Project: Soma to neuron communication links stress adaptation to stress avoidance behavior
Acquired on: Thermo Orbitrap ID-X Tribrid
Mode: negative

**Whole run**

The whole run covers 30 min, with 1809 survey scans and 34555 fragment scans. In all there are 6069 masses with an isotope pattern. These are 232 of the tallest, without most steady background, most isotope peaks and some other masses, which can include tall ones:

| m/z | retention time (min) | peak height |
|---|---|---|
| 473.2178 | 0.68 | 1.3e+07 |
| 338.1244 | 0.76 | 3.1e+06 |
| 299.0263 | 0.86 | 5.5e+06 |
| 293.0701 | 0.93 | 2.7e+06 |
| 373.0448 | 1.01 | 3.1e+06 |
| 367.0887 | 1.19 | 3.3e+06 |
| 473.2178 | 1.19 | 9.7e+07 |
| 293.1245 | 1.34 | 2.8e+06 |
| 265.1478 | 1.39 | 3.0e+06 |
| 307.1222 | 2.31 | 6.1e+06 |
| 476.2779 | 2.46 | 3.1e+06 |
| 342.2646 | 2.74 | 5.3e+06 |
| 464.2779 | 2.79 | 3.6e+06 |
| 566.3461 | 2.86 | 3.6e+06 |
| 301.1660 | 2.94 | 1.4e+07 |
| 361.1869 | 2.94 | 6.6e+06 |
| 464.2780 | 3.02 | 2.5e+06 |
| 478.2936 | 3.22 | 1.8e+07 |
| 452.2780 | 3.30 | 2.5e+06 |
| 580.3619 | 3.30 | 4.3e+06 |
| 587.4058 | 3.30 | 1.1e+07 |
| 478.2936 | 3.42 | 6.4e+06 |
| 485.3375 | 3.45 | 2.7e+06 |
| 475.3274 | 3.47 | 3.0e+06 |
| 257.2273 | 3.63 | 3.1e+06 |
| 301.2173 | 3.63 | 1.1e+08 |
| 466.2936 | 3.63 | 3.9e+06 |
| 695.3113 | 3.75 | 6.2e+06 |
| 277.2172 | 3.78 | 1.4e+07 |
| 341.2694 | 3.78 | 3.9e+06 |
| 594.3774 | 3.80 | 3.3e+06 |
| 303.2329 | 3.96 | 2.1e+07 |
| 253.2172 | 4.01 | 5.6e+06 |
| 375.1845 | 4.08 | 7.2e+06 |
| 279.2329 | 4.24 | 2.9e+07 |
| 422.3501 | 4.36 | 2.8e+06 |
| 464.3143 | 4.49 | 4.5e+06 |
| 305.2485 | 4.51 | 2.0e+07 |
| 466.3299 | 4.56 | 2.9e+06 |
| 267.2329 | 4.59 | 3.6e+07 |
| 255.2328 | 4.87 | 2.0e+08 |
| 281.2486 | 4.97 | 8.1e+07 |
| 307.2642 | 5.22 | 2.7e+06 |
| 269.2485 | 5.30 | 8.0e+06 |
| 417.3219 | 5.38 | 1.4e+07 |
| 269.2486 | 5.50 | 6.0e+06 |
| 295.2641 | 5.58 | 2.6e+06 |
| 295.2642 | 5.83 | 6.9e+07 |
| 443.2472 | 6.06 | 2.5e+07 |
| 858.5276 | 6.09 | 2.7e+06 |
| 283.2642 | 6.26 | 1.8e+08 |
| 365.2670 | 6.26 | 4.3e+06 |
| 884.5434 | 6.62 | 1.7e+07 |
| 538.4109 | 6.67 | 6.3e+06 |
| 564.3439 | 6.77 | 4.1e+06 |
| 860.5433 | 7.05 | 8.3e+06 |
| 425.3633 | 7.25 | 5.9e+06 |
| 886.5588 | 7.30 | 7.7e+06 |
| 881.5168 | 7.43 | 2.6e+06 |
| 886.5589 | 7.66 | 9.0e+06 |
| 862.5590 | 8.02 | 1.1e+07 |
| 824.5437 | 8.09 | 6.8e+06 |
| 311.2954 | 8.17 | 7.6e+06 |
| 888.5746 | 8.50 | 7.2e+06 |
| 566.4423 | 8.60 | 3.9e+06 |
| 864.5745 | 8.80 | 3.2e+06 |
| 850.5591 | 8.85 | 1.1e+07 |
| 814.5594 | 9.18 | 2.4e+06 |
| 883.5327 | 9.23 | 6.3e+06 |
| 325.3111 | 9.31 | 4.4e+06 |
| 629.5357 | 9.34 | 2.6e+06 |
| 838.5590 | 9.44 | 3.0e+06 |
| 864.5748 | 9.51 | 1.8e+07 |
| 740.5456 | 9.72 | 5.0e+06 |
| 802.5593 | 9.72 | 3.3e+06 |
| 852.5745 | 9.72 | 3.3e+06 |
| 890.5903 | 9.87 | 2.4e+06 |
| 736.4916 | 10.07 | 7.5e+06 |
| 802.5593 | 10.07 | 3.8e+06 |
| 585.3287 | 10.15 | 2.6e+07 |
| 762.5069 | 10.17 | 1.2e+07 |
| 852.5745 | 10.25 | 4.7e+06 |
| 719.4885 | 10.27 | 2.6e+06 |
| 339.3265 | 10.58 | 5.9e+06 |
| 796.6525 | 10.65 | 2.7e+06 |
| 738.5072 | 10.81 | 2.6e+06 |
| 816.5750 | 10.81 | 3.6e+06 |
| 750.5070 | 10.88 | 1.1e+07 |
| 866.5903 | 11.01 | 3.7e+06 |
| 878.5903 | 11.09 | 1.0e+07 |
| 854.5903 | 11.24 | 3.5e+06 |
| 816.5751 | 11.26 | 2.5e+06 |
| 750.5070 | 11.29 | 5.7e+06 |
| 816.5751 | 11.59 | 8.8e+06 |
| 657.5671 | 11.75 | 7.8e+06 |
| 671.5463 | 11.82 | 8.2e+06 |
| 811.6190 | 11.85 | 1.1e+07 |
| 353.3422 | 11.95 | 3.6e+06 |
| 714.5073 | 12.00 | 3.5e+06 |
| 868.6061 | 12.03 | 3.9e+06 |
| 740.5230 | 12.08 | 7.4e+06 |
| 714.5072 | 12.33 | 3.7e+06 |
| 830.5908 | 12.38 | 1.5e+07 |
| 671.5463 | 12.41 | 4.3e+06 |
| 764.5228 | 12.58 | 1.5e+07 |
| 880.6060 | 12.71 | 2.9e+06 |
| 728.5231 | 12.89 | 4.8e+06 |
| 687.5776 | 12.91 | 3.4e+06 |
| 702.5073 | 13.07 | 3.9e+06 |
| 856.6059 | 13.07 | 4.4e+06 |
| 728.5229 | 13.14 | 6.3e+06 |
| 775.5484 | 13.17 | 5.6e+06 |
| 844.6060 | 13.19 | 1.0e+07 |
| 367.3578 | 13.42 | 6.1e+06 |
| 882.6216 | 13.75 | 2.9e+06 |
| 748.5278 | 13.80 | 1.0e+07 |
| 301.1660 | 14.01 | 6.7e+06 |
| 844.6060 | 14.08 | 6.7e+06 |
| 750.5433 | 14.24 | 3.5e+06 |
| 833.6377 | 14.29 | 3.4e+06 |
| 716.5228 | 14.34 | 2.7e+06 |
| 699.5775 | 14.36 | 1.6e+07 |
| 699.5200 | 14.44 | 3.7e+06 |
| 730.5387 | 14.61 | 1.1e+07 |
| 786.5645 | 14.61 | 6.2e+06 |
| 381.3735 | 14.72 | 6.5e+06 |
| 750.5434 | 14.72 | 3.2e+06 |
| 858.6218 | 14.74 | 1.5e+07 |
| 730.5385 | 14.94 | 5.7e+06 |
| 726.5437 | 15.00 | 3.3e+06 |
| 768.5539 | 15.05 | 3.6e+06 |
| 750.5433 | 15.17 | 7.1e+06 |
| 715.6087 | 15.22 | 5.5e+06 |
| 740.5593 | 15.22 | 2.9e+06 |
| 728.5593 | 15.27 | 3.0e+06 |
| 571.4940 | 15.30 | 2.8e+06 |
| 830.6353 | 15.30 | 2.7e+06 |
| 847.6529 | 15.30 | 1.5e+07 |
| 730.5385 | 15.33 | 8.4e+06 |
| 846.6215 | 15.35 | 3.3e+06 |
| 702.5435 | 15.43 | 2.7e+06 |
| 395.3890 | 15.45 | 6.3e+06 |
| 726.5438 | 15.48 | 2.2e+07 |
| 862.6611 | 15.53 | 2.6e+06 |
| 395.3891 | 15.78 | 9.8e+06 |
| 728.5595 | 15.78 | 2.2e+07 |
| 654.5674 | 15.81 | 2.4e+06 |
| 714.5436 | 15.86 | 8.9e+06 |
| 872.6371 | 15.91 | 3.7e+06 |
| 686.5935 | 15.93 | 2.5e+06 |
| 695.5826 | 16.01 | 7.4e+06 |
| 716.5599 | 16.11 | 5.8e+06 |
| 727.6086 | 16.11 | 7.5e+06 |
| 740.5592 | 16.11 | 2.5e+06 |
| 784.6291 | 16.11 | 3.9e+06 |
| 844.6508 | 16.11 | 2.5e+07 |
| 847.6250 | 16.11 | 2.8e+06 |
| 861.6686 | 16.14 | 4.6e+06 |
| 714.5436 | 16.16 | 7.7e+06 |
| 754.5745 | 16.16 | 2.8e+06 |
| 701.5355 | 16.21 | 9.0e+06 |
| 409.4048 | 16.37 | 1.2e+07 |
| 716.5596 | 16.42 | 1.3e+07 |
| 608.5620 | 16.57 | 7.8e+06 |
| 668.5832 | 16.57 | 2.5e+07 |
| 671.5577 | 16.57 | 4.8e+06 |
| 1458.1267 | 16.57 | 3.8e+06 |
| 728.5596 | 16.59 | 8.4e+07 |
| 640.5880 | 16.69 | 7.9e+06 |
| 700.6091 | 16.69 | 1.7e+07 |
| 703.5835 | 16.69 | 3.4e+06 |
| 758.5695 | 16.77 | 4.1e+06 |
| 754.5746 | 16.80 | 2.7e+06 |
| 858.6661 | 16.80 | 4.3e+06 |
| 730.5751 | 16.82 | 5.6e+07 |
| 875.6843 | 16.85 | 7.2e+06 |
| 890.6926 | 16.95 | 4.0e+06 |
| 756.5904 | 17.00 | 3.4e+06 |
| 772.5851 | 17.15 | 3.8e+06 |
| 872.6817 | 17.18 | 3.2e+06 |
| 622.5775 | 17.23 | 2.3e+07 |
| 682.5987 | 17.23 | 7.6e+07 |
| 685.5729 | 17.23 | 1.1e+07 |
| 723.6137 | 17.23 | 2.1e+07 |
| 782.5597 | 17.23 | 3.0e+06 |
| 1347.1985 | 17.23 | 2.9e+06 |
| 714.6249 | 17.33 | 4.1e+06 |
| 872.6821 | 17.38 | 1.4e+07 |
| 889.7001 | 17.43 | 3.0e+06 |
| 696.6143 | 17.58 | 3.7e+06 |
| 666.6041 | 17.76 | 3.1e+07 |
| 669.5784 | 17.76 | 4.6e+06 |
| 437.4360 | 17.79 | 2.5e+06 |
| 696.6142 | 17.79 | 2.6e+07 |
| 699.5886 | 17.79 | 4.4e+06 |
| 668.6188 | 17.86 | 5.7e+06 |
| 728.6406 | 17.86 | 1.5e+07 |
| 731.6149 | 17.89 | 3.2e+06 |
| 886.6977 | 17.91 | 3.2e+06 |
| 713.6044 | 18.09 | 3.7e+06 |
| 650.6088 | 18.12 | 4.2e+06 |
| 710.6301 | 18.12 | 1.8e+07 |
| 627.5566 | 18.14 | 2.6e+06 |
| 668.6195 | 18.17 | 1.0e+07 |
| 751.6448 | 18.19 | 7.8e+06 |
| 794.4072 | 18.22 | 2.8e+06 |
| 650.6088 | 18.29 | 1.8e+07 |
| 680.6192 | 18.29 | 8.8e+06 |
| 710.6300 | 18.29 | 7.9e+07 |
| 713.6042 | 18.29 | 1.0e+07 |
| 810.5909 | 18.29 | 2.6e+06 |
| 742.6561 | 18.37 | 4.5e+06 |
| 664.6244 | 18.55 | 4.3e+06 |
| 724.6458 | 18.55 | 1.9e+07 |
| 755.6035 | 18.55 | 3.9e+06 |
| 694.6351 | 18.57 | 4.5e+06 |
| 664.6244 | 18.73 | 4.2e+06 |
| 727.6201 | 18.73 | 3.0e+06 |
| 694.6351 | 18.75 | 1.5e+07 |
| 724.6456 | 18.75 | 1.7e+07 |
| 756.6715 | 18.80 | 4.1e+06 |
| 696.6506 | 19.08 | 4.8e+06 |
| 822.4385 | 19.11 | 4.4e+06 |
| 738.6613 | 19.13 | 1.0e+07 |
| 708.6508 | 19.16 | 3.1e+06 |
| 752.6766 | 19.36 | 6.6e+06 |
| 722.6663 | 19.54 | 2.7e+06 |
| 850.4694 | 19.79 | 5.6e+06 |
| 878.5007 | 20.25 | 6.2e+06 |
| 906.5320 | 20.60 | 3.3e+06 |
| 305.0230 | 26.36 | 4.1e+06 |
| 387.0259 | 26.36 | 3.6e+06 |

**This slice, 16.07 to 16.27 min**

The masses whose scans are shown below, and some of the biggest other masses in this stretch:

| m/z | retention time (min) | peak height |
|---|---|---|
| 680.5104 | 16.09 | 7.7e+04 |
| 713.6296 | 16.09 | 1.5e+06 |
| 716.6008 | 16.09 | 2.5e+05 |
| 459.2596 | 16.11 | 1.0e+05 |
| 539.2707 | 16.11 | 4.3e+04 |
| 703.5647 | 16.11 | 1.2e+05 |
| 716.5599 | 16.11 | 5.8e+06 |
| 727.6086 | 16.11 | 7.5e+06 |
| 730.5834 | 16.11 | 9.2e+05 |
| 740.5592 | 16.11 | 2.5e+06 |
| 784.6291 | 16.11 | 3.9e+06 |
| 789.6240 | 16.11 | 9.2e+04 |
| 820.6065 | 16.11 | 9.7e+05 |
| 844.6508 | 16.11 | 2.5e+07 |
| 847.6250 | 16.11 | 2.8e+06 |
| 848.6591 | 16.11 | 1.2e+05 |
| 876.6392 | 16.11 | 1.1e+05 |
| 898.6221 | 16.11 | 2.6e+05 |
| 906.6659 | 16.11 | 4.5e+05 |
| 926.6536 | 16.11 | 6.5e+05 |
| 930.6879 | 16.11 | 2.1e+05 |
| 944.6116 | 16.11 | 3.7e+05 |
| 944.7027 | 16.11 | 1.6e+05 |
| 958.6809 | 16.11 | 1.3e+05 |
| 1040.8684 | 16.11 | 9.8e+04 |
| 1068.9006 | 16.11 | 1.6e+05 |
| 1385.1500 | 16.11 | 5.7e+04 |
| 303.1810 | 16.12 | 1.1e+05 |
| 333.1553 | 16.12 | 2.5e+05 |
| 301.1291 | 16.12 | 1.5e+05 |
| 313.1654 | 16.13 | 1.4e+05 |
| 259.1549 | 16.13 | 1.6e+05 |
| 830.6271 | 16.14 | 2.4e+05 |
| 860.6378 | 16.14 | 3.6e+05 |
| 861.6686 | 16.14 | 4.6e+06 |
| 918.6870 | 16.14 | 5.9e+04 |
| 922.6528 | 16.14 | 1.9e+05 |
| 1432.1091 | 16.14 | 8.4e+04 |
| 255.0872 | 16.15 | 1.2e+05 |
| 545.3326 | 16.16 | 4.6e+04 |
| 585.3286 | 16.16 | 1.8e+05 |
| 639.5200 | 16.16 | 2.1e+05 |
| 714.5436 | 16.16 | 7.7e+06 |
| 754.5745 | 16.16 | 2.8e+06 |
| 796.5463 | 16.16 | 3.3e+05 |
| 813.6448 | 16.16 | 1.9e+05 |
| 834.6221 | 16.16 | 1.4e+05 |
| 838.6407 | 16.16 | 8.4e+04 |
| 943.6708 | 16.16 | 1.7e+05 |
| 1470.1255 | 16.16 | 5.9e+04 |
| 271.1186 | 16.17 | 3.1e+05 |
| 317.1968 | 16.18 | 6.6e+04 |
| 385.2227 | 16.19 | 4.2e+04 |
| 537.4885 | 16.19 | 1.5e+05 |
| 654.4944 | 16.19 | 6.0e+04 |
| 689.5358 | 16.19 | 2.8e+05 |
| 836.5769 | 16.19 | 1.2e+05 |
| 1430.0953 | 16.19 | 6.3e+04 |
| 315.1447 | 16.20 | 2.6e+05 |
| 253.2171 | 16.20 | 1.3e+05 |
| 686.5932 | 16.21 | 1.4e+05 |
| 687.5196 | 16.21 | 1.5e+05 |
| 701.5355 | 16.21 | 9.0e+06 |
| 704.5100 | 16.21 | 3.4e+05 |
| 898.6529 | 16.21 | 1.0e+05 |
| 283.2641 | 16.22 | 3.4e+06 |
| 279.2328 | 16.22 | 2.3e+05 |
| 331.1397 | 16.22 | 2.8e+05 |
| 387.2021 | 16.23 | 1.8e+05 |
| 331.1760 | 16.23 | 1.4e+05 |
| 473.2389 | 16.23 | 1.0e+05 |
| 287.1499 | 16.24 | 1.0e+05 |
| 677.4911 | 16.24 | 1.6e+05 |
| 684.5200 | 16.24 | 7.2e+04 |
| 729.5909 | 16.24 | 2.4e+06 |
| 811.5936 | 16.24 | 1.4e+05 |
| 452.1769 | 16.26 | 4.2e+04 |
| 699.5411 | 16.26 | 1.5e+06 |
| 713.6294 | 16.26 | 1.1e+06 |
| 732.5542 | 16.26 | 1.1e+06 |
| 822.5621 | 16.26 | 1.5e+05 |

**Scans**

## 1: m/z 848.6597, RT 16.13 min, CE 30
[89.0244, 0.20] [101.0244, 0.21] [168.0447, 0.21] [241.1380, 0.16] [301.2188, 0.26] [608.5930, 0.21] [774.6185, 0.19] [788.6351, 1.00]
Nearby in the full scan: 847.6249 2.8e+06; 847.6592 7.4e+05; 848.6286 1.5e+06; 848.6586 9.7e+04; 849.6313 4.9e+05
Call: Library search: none. No confident formula. The spectrum may be mixed.

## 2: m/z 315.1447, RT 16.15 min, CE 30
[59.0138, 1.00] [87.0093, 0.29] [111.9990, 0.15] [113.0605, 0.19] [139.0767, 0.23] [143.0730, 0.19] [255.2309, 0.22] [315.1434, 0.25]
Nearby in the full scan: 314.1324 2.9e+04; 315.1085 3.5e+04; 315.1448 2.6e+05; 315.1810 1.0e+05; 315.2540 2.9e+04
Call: Tentative composition C15H23O7-. A better scan would help confirm this.
Annotated peaks:
  m/z 59.0138 C2H3O2-
  m/z 87.0093 C3H3O3-
  m/z 113.0605 C6H9O2-
  m/z 139.0767 C8H11O2-
  m/z 315.1434 C15H23O7- precursor

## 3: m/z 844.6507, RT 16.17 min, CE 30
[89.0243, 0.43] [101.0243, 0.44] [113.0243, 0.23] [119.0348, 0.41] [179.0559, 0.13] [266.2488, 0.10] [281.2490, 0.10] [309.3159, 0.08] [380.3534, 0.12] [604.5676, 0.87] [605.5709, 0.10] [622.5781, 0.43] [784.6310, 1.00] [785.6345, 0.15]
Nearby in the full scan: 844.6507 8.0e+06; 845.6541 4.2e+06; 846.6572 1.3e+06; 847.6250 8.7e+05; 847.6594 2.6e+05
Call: C47H90NO11-; most likely C45H87NO9 as [M+CH3COO]-. No structure assigned.
Annotated peaks:
  m/z 89.0243 C3H5O3-
  m/z 101.0243 C4H5O3-
  m/z 113.0243 C5H5O3-
  m/z 119.0348 C4H7O4-
  m/z 179.0559 C6H11O6-
  m/z 266.2488 C17H32NO-
  m/z 281.2490 C18H33O2-
  m/z 309.3159 C21H41O-
  m/z 380.3534 C24H46NO2-
  m/z 604.5676 C39H74NO3-
  m/z 622.5781 C39H76NO4-
  m/z 784.6310 C45H86NO9- (C2H4O2 lost)

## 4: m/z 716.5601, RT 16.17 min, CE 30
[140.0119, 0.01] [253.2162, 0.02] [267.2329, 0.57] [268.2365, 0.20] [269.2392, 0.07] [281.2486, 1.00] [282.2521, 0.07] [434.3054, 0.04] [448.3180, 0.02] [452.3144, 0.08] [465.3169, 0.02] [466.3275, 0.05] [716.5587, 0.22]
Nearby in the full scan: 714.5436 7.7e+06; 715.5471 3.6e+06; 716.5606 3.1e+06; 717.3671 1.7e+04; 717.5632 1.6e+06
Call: C40H79NO7P-; most likely C40H80NO7P as [M-H]-. No structure assigned. Class: Glycerophospholipids.
Annotated peaks:
  m/z 267.2329 C17H31O2-
  m/z 281.2486 C18H33O2-
  m/z 452.3144 C22H47NO6P-
  m/z 716.5587 C40H79NO7P- precursor

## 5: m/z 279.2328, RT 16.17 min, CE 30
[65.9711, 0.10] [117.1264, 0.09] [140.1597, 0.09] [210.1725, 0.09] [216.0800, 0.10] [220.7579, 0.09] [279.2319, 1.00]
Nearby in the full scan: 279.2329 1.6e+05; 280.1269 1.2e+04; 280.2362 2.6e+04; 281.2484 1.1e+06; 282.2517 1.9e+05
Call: Tentative composition C18H31O2-. Possibly formed in the source.

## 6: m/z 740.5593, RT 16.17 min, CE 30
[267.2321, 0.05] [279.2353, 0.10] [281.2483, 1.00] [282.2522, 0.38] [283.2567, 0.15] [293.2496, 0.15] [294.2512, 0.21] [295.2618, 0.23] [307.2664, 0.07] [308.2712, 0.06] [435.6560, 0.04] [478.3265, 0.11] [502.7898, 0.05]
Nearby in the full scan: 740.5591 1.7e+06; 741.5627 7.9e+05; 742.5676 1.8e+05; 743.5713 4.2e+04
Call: Tentative composition C42H79NO7P-.
Annotated peaks:
  m/z 267.2321 C17H31O2-
  m/z 281.2483 C18H33O2-

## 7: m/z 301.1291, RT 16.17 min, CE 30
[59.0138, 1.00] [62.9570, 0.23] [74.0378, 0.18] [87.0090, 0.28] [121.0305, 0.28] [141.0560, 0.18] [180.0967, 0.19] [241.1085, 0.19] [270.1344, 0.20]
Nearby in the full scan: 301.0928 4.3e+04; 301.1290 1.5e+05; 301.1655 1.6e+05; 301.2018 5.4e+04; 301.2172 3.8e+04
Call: Tentative composition C14H21O7-. The spectrum may be mixed.
Annotated peaks:
  m/z 59.0138 C2H3O2-
  m/z 87.0090 C3H3O3-
  m/z 141.0560 C7H9O3-
  m/z 241.1085 C12H17O5- (C2H4O2 lost)

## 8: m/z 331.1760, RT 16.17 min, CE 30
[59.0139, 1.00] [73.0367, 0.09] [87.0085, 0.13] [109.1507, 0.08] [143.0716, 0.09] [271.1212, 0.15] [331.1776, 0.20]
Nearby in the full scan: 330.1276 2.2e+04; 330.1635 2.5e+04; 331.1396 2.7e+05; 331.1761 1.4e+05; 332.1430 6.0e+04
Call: Composition C16H27O7-; not identified further.
Annotated peaks:
  m/z 59.0139 C2H3O2-
  m/z 87.0085 C3H3O3-
  m/z 143.0716 C7H11O3-
  m/z 331.1776 C16H27O7- precursor

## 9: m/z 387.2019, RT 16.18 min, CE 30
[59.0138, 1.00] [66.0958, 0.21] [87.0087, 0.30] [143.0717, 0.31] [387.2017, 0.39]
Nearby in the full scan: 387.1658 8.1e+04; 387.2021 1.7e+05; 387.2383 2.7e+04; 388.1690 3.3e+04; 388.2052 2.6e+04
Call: Tentative composition C19H31O8-.
Annotated peaks:
  m/z 59.0138 C2H3O2-
  m/z 87.0087 C3H3O3-
  m/z 143.0717 C7H11O3-
  m/z 387.2017 C19H31O8- precursor

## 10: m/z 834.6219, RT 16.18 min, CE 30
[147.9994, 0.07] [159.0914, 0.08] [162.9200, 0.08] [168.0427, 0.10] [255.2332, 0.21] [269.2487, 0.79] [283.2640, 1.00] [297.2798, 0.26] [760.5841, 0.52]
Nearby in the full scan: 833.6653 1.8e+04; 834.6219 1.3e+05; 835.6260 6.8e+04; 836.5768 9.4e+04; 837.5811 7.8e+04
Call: [M+CH3COO]- of PC 17:0_18:0, C43H86NO8P (rule-based lipid annotation). Branching and the place of the chain on the backbone are not determined.
Annotated peaks:
  m/z 168.0427 C4H11NO4P-
  m/z 255.2332 C16H31O2-
  m/z 269.2487 C17H33O2-
  m/z 283.2640 C18H35O2-
  m/z 297.2798 C19H37O2-
  m/z 760.5841 C42H83NO8P- (C3H6O2 lost)

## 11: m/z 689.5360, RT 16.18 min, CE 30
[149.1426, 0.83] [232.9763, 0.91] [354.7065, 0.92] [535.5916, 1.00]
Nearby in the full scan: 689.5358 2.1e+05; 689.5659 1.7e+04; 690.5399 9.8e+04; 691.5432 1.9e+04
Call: Reads as inorganic or metal-containing ion.

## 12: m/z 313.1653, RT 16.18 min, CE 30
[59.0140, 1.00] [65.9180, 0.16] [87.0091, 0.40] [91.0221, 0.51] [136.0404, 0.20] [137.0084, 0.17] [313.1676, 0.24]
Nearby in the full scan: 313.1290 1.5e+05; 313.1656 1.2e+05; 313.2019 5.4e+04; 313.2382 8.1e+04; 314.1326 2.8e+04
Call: Composition C16H25O6-; not identified further. A better scan would help confirm this. The spectrum may be mixed.
Annotated peaks:
  m/z 59.0140 C2H3O2-
  m/z 87.0091 C3H3O3-
  m/z 137.0084 C3H5O6-
  m/z 313.1676 C16H25O6- precursor

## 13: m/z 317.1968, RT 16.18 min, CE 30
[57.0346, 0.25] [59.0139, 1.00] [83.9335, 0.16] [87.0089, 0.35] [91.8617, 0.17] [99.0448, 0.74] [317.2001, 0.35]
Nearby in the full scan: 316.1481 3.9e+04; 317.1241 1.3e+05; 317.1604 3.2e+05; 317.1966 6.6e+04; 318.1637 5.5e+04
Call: Composition C16H29O6-; not identified further.
Annotated peaks:
  m/z 57.0346 C3H5O-
  m/z 59.0139 C2H3O2-
  m/z 87.0089 C3H3O3-
  m/z 99.0448 C5H7O2-
  m/z 317.2001 C16H29O6- precursor

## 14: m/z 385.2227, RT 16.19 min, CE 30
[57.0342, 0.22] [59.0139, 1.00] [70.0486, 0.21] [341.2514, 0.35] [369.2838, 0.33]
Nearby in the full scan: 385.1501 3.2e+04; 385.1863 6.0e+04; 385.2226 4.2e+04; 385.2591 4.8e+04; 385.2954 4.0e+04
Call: Composition C20H33O7-; not identified further.
Annotated peaks:
  m/z 57.0342 C3H5O-
  m/z 59.0139 C2H3O2-

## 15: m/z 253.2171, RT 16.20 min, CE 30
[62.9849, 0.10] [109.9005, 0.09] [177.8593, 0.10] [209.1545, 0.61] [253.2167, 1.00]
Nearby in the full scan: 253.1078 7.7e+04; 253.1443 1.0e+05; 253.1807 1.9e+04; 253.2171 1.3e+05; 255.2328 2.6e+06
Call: Composition C16H29O2-; not identified further.
Annotated peaks:
  m/z 209.1545 C13H21O2- (C3H8 lost)
  m/z 253.2167 C16H29O2- precursor

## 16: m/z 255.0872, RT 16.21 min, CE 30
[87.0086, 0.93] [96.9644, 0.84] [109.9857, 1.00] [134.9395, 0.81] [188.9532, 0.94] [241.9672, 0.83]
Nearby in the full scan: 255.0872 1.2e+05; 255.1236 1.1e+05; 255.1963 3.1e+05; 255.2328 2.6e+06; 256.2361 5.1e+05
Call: Tentative composition C12H15O6-. The spectrum may be mixed.

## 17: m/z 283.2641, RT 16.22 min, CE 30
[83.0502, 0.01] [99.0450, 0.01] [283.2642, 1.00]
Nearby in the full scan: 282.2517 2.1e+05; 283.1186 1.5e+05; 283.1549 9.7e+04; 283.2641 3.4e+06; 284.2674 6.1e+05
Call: Composition C18H35O2-; not identified further. Class: Fatty Acyls. Possibly formed in the source.
Annotated peaks:
  m/z 83.0502 C5H7O-
  m/z 99.0450 C5H7O2-
  m/z 283.2642 C18H35O2- precursor

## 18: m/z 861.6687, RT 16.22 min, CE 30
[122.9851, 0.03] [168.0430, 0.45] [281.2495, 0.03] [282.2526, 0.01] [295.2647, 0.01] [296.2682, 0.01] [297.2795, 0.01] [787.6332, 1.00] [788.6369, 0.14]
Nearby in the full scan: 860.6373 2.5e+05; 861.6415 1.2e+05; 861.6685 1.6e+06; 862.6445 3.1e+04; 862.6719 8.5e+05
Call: [M+CH3COO]- of SM 40:1;O3, C45H91N2O7P.
Annotated peaks:
  m/z 168.0430 C4H11NO4P-
  m/z 787.6332 C44H88N2O7P- (C3H6O2 lost)

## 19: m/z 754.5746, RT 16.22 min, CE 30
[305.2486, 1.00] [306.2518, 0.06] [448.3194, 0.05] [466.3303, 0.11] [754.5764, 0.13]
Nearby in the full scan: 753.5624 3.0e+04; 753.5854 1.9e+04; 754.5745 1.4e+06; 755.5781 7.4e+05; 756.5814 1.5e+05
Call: C43H81NO7P-; most likely C43H82NO7P as [M-H]-. No structure assigned. Class: Glycerophospholipids.
Annotated peaks:
  m/z 305.2486 C20H33O2-
  m/z 448.3194 C23H47NO5P-
  m/z 466.3303 C23H49NO6P-
  m/z 754.5764 C43H81NO7P- precursor

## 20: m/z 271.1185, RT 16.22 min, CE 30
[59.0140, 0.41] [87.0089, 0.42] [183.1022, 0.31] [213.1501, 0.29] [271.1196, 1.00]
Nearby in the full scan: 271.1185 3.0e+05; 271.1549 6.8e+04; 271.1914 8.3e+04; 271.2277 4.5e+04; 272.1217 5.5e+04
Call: Tentative composition C13H19O6-.
Annotated peaks:
  m/z 59.0140 C2H3O2-
  m/z 87.0089 C3H3O3-
  m/z 183.1022 C10H15O3- (C3H4O3 lost)
  m/z 271.1196 C13H19O6- precursor

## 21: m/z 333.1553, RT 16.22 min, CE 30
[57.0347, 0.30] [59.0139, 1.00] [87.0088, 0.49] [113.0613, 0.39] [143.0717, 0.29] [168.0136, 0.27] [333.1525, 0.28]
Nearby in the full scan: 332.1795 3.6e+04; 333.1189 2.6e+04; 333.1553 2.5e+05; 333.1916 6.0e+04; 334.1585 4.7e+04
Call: Composition C15H25O8-; not identified further.
Annotated peaks:
  m/z 57.0347 C3H5O-
  m/z 59.0139 C2H3O2-
  m/z 87.0088 C3H3O3-
  m/z 113.0613 C6H9O2-
  m/z 143.0717 C7H11O3-
  m/z 333.1525 C15H25O8- precursor

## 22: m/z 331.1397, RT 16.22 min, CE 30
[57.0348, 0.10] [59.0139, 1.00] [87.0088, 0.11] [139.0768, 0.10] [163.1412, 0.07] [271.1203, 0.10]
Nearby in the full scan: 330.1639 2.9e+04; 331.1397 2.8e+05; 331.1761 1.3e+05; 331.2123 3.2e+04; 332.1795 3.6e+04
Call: Composition C15H23O8-; not identified further.
Annotated peaks:
  m/z 57.0348 C3H5O-
  m/z 59.0139 C2H3O2-
  m/z 87.0088 C3H3O3-
  m/z 139.0768 C8H11O2-

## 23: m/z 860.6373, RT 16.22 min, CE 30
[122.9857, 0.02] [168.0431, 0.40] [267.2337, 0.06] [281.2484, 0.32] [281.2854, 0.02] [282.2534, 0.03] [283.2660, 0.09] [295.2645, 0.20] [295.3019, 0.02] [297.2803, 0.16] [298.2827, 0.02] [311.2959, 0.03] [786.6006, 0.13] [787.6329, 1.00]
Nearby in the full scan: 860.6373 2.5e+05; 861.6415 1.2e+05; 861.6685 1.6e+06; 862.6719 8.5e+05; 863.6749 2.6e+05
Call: PC 18:1_19:0, C45H88NO8P, [M+CH3COO]-; phosphatidylcholine by its class-specific fragments.
Annotated peaks:
  m/z 168.0431 C4H11NO4P-
  m/z 267.2337 C17H31O2-
  m/z 281.2484 C18H33O2-
  m/z 295.2645 C19H35O2-
  m/z 297.2803 C19H37O2-
  m/z 786.6006 C44H85NO8P- (C3H6O2 lost)

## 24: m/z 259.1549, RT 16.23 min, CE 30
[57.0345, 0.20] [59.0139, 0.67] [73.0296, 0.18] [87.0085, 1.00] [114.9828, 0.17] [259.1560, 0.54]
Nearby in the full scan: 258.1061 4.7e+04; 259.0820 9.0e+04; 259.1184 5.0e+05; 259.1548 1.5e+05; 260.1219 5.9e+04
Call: C13H23O5-; most likely C13H24O5 as [M-H]-. No structure assigned. The spectrum may be mixed.
Annotated peaks:
  m/z 57.0345 C3H5O-
  m/z 59.0139 C2H3O2-
  m/z 73.0296 C3H5O2-
  m/z 87.0085 C3H3O3-
  m/z 259.1560 C13H23O5- precursor

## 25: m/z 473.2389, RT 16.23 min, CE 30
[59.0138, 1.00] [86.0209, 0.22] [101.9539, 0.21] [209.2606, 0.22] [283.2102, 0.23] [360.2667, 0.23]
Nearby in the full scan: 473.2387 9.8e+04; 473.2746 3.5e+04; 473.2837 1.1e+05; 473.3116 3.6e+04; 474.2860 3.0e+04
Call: Tentative composition C23H37O10-. This ion alone may not settle the call. The spectrum may be mixed.

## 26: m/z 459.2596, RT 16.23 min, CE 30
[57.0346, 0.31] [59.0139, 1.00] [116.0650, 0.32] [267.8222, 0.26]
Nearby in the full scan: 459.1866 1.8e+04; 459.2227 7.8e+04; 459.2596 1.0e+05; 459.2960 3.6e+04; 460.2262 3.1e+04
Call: Tentative composition C23H39O9-. A better scan would help confirm this. The spectrum may be mixed.
Annotated peaks:
  m/z 57.0346 C3H5O-
  m/z 59.0139 C2H3O2-

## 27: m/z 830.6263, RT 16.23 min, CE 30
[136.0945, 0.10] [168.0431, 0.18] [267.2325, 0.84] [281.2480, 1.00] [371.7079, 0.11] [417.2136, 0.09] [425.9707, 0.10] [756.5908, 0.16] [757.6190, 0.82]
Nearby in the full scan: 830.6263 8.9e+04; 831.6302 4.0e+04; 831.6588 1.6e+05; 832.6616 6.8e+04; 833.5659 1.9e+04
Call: C46H89NO9P-; most likely C44H86NO7P as [M+CH3COO]-. No structure assigned.
Annotated peaks:
  m/z 168.0431 C4H11NO4P-
  m/z 267.2325 C17H31O2-
  m/z 281.2480 C18H33O2-
  m/z 756.5908 C43H83NO7P- (C3H6O2 lost)

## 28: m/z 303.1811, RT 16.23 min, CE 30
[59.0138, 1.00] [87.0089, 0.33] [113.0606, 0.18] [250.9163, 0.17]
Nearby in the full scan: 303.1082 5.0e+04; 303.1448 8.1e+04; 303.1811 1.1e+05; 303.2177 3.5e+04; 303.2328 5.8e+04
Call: Composition C15H27O6-; not identified further.
Annotated peaks:
  m/z 59.0138 C2H3O2-
  m/z 87.0089 C3H3O3-
  m/z 113.0606 C6H9O2-

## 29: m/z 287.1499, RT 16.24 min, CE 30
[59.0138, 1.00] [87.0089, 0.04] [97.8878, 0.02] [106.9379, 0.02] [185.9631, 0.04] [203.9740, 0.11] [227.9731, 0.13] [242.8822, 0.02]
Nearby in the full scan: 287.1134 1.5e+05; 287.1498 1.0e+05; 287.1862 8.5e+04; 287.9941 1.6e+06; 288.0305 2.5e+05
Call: Tentative composition C14H23O6-. The spectrum may be mixed.
Annotated peaks:
  m/z 59.0138 C2H3O2-
  m/z 87.0089 C3H3O3-

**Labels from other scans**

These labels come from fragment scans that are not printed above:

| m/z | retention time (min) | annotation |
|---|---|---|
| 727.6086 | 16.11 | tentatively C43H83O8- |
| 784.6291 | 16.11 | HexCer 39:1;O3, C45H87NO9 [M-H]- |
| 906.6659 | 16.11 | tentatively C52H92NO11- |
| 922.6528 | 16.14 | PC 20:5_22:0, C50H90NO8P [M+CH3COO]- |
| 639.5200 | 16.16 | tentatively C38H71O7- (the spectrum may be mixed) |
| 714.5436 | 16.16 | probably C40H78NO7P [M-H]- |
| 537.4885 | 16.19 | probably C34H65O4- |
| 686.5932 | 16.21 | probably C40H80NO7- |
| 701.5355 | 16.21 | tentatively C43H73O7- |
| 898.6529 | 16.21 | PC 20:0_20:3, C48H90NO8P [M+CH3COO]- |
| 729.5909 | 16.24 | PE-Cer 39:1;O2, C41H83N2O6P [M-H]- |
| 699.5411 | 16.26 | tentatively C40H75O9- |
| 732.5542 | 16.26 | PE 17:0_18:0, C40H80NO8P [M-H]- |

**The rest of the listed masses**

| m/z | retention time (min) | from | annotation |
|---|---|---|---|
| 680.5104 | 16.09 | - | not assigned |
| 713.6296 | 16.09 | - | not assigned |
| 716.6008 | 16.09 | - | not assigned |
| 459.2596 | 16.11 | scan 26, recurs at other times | tentatively C23H39O9- (the spectrum may be mixed) (perhaps background, or a peak's tail) |
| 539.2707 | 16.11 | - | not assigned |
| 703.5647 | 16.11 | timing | probably [M+Cl]- of the molecule that gives 727.6086 (tentatively C41H80O6) |
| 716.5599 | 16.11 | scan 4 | probably C40H80NO7P [M-H]- |
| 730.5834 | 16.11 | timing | probably [M+NO3]- of the molecule that gives 727.6086 (tentatively C41H80O6) |
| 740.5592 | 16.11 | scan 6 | tentatively C42H79NO7P- |
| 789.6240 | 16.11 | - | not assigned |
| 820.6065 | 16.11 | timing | probably [M+Cl]- of the molecule that gives 784.6291 (HexCer 39:1;O3) |
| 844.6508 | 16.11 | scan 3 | probably C45H87NO9 [M+CH3COO]- |
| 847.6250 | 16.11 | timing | probably [M+NO3]- of the molecule that gives 784.6291 (HexCer 39:1;O3) |
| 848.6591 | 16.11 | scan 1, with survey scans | probably an isotope peak of 844.6508 |
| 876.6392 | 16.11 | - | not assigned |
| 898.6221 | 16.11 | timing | probably [M+CF3COO]- of the molecule that gives 784.6291 (HexCer 39:1;O3) |
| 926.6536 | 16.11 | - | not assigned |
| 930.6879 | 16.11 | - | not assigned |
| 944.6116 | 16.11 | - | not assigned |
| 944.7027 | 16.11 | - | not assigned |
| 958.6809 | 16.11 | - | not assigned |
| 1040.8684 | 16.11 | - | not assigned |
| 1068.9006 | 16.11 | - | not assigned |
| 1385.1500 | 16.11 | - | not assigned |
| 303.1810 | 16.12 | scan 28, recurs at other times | C15H27O6- (perhaps background, or a peak's tail) |
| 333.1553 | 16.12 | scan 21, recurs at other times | C15H25O8- (perhaps background, or a peak's tail) |
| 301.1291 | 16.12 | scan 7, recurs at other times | tentatively C14H21O7- (the spectrum may be mixed) (perhaps background, or a peak's tail) |
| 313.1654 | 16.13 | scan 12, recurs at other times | probably C16H25O6- (the spectrum may be mixed) (perhaps background, or a peak's tail) |
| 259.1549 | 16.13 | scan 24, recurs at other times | probably C13H24O5 [M-H]- (the spectrum may be mixed) (perhaps background, or a peak's tail) |
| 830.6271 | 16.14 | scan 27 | probably C44H86NO7P [M+CH3COO]- |
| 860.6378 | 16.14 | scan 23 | PC 18:1_19:0, C45H88NO8P [M+CH3COO]- |
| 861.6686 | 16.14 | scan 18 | SM 40:1;O3, C45H91N2O7P [M+CH3COO]- |
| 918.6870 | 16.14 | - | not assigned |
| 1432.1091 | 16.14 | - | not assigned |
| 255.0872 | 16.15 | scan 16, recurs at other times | tentatively C12H15O6- (the spectrum may be mixed) (perhaps background, or a peak's tail) |
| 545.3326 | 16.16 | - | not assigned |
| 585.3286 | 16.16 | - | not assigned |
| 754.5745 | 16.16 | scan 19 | probably C43H82NO7P [M-H]- |
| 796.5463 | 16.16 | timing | probably [M-H+CH3COONa]- of the molecule that gives 714.5436 (C40H78NO7P) |
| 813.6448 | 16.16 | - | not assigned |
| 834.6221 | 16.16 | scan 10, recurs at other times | PC 17:0_18:0, C43H86NO8P [M+CH3COO]- (perhaps background, or a peak's tail) |
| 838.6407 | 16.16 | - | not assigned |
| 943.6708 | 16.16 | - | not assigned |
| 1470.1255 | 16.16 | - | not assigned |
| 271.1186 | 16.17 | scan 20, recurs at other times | tentatively C13H19O6- (perhaps background, or a peak's tail) |
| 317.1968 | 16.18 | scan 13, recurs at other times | C16H29O6- (perhaps background, or a peak's tail) |
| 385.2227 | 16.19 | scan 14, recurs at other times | C20H33O7- (perhaps background, or a peak's tail) |
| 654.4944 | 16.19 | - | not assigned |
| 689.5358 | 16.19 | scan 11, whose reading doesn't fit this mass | not assigned |
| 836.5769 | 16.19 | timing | probably [M-H+CH3COONa]- of the molecule that gives 754.5745 (C43H82NO7P) |
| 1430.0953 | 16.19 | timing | probably [2M-H]- of the molecule that gives 714.5436 (C40H78NO7P) |
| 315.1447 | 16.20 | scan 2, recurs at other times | tentatively C15H23O7- (perhaps background, or a peak's tail) |
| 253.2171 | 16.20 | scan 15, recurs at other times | C16H29O2- (perhaps background, or a peak's tail) |
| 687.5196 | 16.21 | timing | probably [M+HCOO]- of the molecule that gives 701.5355 (tentatively C41H70O5) |
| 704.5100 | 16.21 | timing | probably [M+NO3]- of the molecule that gives 701.5355 (tentatively C41H70O5) |
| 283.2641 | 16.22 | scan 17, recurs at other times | C18H35O2- (perhaps background, or a peak's tail) |
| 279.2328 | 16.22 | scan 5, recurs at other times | tentatively C18H31O2- (perhaps background, or a peak's tail) |
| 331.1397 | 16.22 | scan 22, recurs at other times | C15H23O8- (perhaps background, or a peak's tail) |
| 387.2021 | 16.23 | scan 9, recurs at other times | tentatively C19H31O8- (perhaps background, or a peak's tail) |
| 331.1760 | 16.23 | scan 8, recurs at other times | C16H27O7- (perhaps background, or a peak's tail) |
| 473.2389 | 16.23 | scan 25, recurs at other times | tentatively C23H37O10- (the spectrum may be mixed) (perhaps background, or a peak's tail) |
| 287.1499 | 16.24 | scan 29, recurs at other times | tentatively C14H23O6- (the spectrum may be mixed) (perhaps background, or a peak's tail) |
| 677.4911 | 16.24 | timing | probably [M+Cl]- of the molecule that gives 701.5355 (tentatively C41H70O5) |
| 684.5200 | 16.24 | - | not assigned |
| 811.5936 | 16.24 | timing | probably [M-H+CH3COONa]- of the molecule that gives 729.5909 (PE-Cer 39:1;O2) |
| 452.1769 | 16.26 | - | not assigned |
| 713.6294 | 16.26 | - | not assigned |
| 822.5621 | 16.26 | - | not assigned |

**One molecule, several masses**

- At 16.11 min, 4 masses probably come from one molecule, HexCer 39:1;O3 (C45H87NO9): 784.6291 [M-H]-, 820.6065 [M+Cl]-, 847.6250 [M+NO3]- and 898.6221 [M+CF3COO]-.
- At 16.11 min, 3 masses probably come from one molecule, C41H80O6: 727.6086 [M+CH3COO]-, 703.5647 [M+Cl]- and 730.5834 [M+NO3]-.
- At 16.16 min, 2 masses probably come from one molecule, C43H82NO7P: 754.5745 [M-H]- and 836.5769 [M-H+CH3COONa]-.
- At 16.16 min, 3 masses probably come from one molecule, C40H78NO7P: 714.5436 [M-H]-, 796.5463 [M-H+CH3COONa]- and 1430.0953 [2M-H]-.
- At 16.21 min, 4 masses probably come from one molecule, C41H70O5: 701.5355 [M+CH3COO]-, 687.5196 [M+HCOO]-, 677.4911 [M+Cl]- and 704.5100 [M+NO3]-.
- At 16.24 min, 2 masses probably come from one molecule, PE-Cer 39:1;O2 (C41H83N2O6P): 729.5909 [M-H]- and 811.5936 [M-H+CH3COONa]-.